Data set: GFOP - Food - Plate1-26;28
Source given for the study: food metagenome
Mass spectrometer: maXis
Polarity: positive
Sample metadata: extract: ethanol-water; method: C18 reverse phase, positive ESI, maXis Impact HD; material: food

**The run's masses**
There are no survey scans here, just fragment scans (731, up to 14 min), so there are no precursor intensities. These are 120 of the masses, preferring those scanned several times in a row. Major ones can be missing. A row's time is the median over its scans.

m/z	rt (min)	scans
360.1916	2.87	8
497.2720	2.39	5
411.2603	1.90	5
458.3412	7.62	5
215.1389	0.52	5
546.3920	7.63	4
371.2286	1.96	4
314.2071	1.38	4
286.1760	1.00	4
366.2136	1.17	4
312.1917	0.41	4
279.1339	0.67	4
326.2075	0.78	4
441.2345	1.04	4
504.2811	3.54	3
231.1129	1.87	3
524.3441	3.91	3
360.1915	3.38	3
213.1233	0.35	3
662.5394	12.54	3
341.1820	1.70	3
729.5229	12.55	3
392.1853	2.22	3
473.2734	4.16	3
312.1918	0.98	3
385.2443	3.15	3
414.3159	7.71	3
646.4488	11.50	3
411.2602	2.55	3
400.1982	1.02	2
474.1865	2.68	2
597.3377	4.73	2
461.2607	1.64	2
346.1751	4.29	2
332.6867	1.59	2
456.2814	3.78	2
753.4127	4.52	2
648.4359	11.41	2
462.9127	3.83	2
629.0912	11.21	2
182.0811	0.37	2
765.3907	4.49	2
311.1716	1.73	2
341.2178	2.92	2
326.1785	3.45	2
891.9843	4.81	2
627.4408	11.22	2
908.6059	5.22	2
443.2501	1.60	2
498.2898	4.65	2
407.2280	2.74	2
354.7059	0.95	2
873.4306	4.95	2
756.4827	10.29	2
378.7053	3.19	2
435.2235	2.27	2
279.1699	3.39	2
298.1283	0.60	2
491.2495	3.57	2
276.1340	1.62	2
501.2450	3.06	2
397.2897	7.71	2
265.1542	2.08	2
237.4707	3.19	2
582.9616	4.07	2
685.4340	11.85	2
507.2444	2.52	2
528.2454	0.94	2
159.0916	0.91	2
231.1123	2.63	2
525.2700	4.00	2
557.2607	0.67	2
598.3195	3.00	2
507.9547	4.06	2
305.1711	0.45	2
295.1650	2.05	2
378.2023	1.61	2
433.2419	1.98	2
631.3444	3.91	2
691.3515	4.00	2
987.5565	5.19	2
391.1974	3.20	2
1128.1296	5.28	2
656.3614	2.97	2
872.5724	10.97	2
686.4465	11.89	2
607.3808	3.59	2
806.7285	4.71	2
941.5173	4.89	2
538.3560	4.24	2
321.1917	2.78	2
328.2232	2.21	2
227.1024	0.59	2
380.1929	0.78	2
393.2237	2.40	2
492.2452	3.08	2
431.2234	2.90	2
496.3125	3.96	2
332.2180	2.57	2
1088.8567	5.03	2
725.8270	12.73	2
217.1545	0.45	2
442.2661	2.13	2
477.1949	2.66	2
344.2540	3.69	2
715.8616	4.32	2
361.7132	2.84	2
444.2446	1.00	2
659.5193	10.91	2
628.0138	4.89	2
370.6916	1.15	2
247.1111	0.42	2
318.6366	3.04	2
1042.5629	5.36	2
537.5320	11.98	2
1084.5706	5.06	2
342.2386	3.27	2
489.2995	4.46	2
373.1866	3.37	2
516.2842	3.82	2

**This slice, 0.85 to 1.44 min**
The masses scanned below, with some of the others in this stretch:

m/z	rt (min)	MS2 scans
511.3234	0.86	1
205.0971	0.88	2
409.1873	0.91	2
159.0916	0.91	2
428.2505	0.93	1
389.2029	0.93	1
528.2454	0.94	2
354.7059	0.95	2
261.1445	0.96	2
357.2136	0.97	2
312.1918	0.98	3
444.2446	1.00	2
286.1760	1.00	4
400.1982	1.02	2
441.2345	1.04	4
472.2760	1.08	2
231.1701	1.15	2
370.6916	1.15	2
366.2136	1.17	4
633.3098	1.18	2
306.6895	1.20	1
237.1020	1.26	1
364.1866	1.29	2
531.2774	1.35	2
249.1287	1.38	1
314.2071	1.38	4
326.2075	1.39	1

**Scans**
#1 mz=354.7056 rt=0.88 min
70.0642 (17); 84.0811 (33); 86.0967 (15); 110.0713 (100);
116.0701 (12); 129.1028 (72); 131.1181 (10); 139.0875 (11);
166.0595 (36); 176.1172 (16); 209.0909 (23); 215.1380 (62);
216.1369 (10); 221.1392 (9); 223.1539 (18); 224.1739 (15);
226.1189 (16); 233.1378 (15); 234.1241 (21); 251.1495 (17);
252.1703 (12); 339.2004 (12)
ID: Small ions: 131.1181 C6H15N2O+, 116.0701 C5H10NO2+, 110.0713 C5H8N3+, 86.0967 C5H12N+, 84.0811 C5H10N+. Possible markers: 110.0713 (histidine immonium), 84.0811 (lysine or pipecolate immonium).

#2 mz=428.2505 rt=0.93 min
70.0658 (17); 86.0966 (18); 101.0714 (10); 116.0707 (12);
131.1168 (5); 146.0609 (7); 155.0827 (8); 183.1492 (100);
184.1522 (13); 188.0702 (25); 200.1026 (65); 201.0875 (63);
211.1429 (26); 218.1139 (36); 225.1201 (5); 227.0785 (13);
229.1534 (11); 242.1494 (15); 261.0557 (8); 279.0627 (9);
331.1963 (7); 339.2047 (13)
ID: Assigned ions: 218.1139 C8H16N3O4+, 201.0875 C8H13N2O4+, 200.1026 C8H14N3O3+, 183.1492 C10H19N2O+. Tentatively CC(C)CC(NC(=O)C1CCCN1)C(=O)NC(CCC(N)=O)C(=O)NC(C)C(=O)O or a related isomer (C19H33N5O6, [M+H]+). Class: Polypeptides.
Chance of each structure for C19H33N5O6 [M+H]+: CC(C)CC(NC(=O)C1CCCN1)C(=O)NC(CCC(N)=O)C(=O)NC(C)C(=O)O, p=0.32; CCC(C)C(NC(=O)C1CCCN1)C(=O)NC(CCC(N)=O)C(=O)NC(C)C(=O)O, p=0.25; other, p=0.43

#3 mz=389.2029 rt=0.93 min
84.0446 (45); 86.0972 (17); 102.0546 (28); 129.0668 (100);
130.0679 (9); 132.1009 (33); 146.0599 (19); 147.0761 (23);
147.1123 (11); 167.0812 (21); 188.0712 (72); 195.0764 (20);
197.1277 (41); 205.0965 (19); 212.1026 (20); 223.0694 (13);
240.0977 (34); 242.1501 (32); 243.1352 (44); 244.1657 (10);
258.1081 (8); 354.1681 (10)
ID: Ion formula probably C16H29N4O7+. This spectrum alone may not be enough to confirm it.

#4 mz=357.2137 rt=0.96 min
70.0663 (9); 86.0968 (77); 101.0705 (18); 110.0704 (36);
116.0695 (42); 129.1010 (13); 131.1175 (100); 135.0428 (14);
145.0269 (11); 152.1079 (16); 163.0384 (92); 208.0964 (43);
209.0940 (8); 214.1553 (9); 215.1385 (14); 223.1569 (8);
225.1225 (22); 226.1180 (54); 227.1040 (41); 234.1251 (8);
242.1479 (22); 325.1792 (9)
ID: Tentatively Ile-Gln-Pro, CCC(C)C(N)C(=O)NC(CCC(N)=O)C(=O)N1CCCC1C(=O)O or a related isomer (C16H28N4O5, [M+H]+). Class: Carboxylic acids and derivatives.

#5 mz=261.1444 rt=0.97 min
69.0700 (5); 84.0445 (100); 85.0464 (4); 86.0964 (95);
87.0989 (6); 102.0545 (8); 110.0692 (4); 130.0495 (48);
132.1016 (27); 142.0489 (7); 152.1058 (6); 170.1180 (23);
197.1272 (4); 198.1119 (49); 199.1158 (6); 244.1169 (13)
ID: Diagnostic: 86.0964 leucine/isoleucine immonium. C11H20N2O5, seen as [M+H]+. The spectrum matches gamma-Glutamylleucine, CC(C)CC(NC(=O)CCC(N)C(=O)O)C(=O)O (MSI level 2). A positional isomer or stereoisomer could give the same spectrum. Compound class: Carboxylic acids and derivatives.

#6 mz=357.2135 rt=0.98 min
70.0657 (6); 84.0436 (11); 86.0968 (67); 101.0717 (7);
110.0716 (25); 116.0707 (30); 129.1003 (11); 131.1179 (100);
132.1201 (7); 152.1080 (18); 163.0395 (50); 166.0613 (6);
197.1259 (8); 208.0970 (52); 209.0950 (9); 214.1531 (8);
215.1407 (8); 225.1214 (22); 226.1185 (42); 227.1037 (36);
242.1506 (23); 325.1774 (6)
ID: Fragments: 208.0970 C11H14NO3+, 163.0395 C9H7O3+, 131.1179 C6H15N2O+, 86.0968 C5H12N+. Tentatively Ile-Gln-Pro, CCC(C)C(N)C(=O)NC(CCC(N)=O)C(=O)N1CCCC1C(=O)O or a related isomer (C16H28N4O5, [M+H]+). Class: Carboxylic acids and derivatives.

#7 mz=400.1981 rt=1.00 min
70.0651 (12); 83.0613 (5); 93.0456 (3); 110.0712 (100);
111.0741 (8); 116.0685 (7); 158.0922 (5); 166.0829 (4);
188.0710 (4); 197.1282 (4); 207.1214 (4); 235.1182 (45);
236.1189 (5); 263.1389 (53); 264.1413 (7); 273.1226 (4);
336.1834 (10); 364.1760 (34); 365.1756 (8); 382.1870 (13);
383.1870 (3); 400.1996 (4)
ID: Losses from the precursor: H2O to 382.1870, 2 H2O to 364.1760. [M+H]+ of C20H25N5O4; probably NC(Cc1cnc[nH]1)C(=O)N1CCCC1C(=O)NC(Cc1ccccc1)C(=O)O or a near isomer. Class: Polypeptides.

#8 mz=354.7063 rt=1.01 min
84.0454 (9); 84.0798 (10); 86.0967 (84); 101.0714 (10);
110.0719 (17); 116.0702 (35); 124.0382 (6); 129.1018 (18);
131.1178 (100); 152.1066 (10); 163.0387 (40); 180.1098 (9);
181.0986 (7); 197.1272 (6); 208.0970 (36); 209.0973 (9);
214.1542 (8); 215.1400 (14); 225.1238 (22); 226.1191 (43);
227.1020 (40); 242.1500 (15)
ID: Small ions: 152.1066 C9H14NO+, 131.1178 C6H15N2O+, 129.1018 C6H13N2O+, 116.0702 C5H10NO2+, 86.0967 C5H12N+. Possible markers: 86.0967 (leucine or isoleucine immonium).

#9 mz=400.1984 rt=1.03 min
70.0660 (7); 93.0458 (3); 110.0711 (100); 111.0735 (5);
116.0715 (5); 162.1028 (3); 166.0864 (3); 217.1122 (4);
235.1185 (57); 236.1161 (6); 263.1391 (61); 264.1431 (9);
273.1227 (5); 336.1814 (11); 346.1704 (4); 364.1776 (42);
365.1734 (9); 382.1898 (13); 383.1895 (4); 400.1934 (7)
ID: Losses from the precursor: 2 H2O to 364.1776, CH2O2 + H2O to 336.1814. [M+H]+ of C20H25N5O4; probably NC(Cc1cnc[nH]1)C(=O)N1CCCC1C(=O)NC(Cc1ccccc1)C(=O)O or a near isomer. Class: Polypeptides.

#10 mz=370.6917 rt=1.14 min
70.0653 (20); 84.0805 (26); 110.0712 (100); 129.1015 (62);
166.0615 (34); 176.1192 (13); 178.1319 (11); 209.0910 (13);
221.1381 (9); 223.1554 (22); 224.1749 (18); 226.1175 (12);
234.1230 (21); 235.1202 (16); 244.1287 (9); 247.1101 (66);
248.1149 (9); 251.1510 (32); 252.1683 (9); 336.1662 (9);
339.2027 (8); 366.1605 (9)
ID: Small ions: 110.0712 C5H8N3+, 84.0805 C5H10N+, 70.0653 C4H8N+. Possible markers: 110.0712 (histidine immonium), 84.0805 (lysine or pipecolate immonium), 70.0653 (proline immonium).

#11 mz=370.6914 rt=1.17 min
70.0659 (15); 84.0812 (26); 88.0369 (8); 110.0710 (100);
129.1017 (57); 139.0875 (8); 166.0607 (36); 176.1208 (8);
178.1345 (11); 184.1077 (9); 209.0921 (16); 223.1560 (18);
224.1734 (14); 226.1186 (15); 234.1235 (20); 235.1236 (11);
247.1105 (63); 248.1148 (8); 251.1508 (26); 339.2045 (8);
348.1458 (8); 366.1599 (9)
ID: Small ions: 129.1017 C6H13N2O+, 110.0710 C5H8N3+, 84.0812 C5H10N+. Possible markers: 110.0710 (histidine immonium), 84.0812 (lysine or pipecolate immonium).

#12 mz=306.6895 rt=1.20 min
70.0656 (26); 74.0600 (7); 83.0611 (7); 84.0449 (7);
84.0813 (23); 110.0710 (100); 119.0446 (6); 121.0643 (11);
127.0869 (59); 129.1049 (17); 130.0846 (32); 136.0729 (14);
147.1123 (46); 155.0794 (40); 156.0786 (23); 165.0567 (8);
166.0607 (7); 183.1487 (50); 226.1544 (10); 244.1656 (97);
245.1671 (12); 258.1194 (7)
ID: Small ions: 84.0813 C5H10N+, 74.0600 C3H8NO+, 70.0656 C4H8N+. Possible markers: 84.0813 (lysine or pipecolate immonium), 70.0656 (proline immonium).

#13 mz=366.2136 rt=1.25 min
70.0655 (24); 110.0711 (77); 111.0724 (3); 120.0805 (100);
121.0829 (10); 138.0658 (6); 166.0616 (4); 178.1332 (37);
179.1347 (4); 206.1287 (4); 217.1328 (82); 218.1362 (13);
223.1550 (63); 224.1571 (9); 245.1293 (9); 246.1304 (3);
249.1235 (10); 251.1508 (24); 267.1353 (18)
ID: Assigned product ions: 223.1550 C11H19N4O+, 217.1328 C13H17N2O+, 120.0805 C8H10N+, 110.0711 C5H8N3+. Ion formula probably C17H28N5O4+.
Chance of each structure for C17H27N5O4 [M+H]+: CCC(C)C(NC(=O)C(N)Cc1cnc[nH]1)C(=O)N1CCCC1C(=O)O, p=0.10; CC(C)CC(NC(=O)C(N)Cc1cnc[nH]1)C(=O)N1CCCC1C(=O)O, p=0.09; CCC(C)C(N)C(=O)NC(Cc1cnc[nH]1)C(=O)N1CCCC1C(=O)O, p=0.09; CC(C)CC(NC(=O)C(Cc1cnc[nH]1)NC(=O)C1CCCN1)C(=O)O, p=0.07; CC(C)CC(N)C(=O)NC(Cc1cnc[nH]1)C(=O)N1CCCC1C(=O)O, p=0.05; other, p=0.60

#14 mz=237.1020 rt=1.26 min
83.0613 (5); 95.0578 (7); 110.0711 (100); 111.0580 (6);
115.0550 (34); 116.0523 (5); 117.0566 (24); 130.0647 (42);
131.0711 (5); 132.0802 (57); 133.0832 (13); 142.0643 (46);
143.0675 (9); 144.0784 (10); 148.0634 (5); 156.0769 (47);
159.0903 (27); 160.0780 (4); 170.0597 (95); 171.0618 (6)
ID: Small ions: 130.0647 C9H8N+. Possible markers: 130.0647 (indole methylene).

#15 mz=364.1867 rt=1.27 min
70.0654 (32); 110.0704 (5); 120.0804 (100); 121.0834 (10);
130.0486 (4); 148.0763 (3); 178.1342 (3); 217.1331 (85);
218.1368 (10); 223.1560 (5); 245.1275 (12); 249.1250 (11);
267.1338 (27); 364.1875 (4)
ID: Tentatively Pro-Phe-Thr, CC(O)C(NC(=O)C(Cc1ccccc1)NC(=O)C1CCCN1)C(=O)O or a related isomer (C18H25N3O5, [M+H]+).
Chance of each structure for C18H25N3O5 [M+H]+: Pro-Phe-Thr, CC(O)C(NC(=O)C(Cc1ccccc1)NC(=O)C1CCCN1)C(=O)O, p=0.38; other, p=0.62

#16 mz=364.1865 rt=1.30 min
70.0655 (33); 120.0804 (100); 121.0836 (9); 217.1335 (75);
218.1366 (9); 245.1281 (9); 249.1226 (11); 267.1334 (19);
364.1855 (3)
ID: Tentatively Pro-Phe-Thr, CC(O)C(NC(=O)C(Cc1ccccc1)NC(=O)C1CCCN1)C(=O)O or a related isomer (C18H25N3O5, [M+H]+).
Chance of each structure for C18H25N3O5 [M+H]+: Pro-Phe-Thr, CC(O)C(NC(=O)C(Cc1ccccc1)NC(=O)C1CCCN1)C(=O)O, p=0.38; other, p=0.62

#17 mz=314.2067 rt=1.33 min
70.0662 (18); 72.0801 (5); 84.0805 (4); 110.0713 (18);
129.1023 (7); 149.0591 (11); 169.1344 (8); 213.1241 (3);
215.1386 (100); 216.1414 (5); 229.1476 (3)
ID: Assigned ions: 215.1386 C10H19N2O3+, 149.0591 C9H9O2+, 129.1023 C6H13N2O+, 110.0713 C5H8N3+. Tentatively Val-Pro-Val, CC(C)C(N)C(=O)N1CCCC1C(=O)NC(C(=O)O)C(C)C or a related isomer (C15H27N3O4, [M+H]+).

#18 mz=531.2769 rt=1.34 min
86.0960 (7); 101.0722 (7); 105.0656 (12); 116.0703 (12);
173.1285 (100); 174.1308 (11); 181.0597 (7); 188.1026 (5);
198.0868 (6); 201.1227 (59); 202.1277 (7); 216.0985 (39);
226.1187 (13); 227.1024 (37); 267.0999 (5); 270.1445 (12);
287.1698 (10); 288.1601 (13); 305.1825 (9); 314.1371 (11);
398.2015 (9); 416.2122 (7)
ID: Ion formula probably C22H39N6O9+. This spectrum alone may not be enough to confirm it.

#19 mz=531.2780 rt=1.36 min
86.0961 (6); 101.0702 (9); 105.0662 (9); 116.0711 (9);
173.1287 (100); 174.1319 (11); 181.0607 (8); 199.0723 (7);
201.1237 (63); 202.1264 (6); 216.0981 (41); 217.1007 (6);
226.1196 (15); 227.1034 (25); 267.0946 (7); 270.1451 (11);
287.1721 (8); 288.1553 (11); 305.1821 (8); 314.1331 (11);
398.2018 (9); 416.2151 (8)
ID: Small ions: 173.1287 C8H17N2O2+, 116.0711 C5H10NO2+, 105.0662 C3H9N2O2+, 101.0702 C4H9N2O+, 86.0961 C5H12N+.

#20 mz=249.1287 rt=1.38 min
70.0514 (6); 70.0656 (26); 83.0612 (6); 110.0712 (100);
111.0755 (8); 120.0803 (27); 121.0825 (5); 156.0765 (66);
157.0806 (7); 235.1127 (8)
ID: Small ions: 70.0656 C4H8N+. Possible markers: 70.0656 (proline immonium).

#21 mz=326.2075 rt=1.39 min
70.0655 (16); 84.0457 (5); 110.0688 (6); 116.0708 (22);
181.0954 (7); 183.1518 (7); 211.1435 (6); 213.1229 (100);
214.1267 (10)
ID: Tentatively Ile-Pro-Pro, CCC(C)C(N)C(=O)N1CCCC1C(=O)N1CCCC1C(=O)O or a related isomer (C16H27N3O4, [M+H]+). Class: Polypeptides.
Chance of each structure for C16H27N3O4 [M+H]+: Ile-Pro-Pro, CCC(C)C(N)C(=O)N1CCCC1C(=O)N1CCCC1C(=O)O, p=0.34; Leu-Pro-Pro, CC(C)CC(N)C(=O)N1CCCC1C(=O)N1CCCC1C(=O)O, p=0.30; other, p=0.36

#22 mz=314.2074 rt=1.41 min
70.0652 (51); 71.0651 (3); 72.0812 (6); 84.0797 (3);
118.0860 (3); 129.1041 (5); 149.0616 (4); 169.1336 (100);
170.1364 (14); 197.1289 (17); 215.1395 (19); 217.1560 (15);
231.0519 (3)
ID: Assigned product ions: 169.1336 C9H17N2O+, 70.0652 C4H8N+. [M+H]+ of C15H27N3O4; probably Pro-Val-Val, CC(C)C(NC(=O)C(NC(=O)C1CCCN1)C(C)C)C(=O)O or a near isomer.

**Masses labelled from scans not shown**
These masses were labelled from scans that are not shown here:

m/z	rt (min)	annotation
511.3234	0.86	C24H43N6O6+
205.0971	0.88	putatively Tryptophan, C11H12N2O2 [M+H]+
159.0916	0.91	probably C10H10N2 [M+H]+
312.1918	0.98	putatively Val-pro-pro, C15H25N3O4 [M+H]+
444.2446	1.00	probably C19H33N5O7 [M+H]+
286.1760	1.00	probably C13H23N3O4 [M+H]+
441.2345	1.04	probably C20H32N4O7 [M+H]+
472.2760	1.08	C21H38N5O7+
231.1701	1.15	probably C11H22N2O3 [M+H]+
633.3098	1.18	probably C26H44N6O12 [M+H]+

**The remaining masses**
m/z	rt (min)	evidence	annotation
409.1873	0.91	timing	probably [2M+H]+ of the molecule that gives 205.0971 (putatively Tryptophan)
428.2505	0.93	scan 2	tentatively CC(C)CC(NC(=O)C1CCCN1)C(=O)NC(CCC(N)=O)C(=O)NC(C)C(=O)O or an isomer, C19H33N5O6 [M+H]+
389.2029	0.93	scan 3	tentatively C16H29N4O7+
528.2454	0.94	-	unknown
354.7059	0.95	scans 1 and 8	unknown
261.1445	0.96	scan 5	putatively gamma-Glutamylleucine or an isomer, C11H20N2O5 [M+H]+
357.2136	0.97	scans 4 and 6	tentatively Ile-Gln-Pro or an isomer, C16H28N4O5 [M+H]+
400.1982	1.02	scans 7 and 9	likely NC(Cc1cnc[nH]1)C(=O)N1CCCC1C(=O)NC(Cc1ccccc1)C(=O)O or an isomer, C20H25N5O4 [M+H]+
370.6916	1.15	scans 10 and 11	unknown
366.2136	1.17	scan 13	tentatively C17H28N5O4+
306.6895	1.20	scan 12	unknown
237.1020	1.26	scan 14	unknown
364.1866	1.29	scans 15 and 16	tentatively Pro-Phe-Thr or an isomer, C18H25N3O5 [M+H]+
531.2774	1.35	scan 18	tentatively C22H39N6O9+
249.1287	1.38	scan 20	unknown
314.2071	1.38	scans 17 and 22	likely Pro-Val-Val or an isomer, C15H27N3O4 [M+H]+
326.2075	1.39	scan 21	tentatively Ile-Pro-Pro or an isomer, C16H27N3O4 [M+H]+

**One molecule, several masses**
- At 0.88 min, 2 masses probably come from one molecule, putatively Tryptophan (C11H12N2O2): 205.0971 [M+H]+ and 409.1873 [2M+H]+.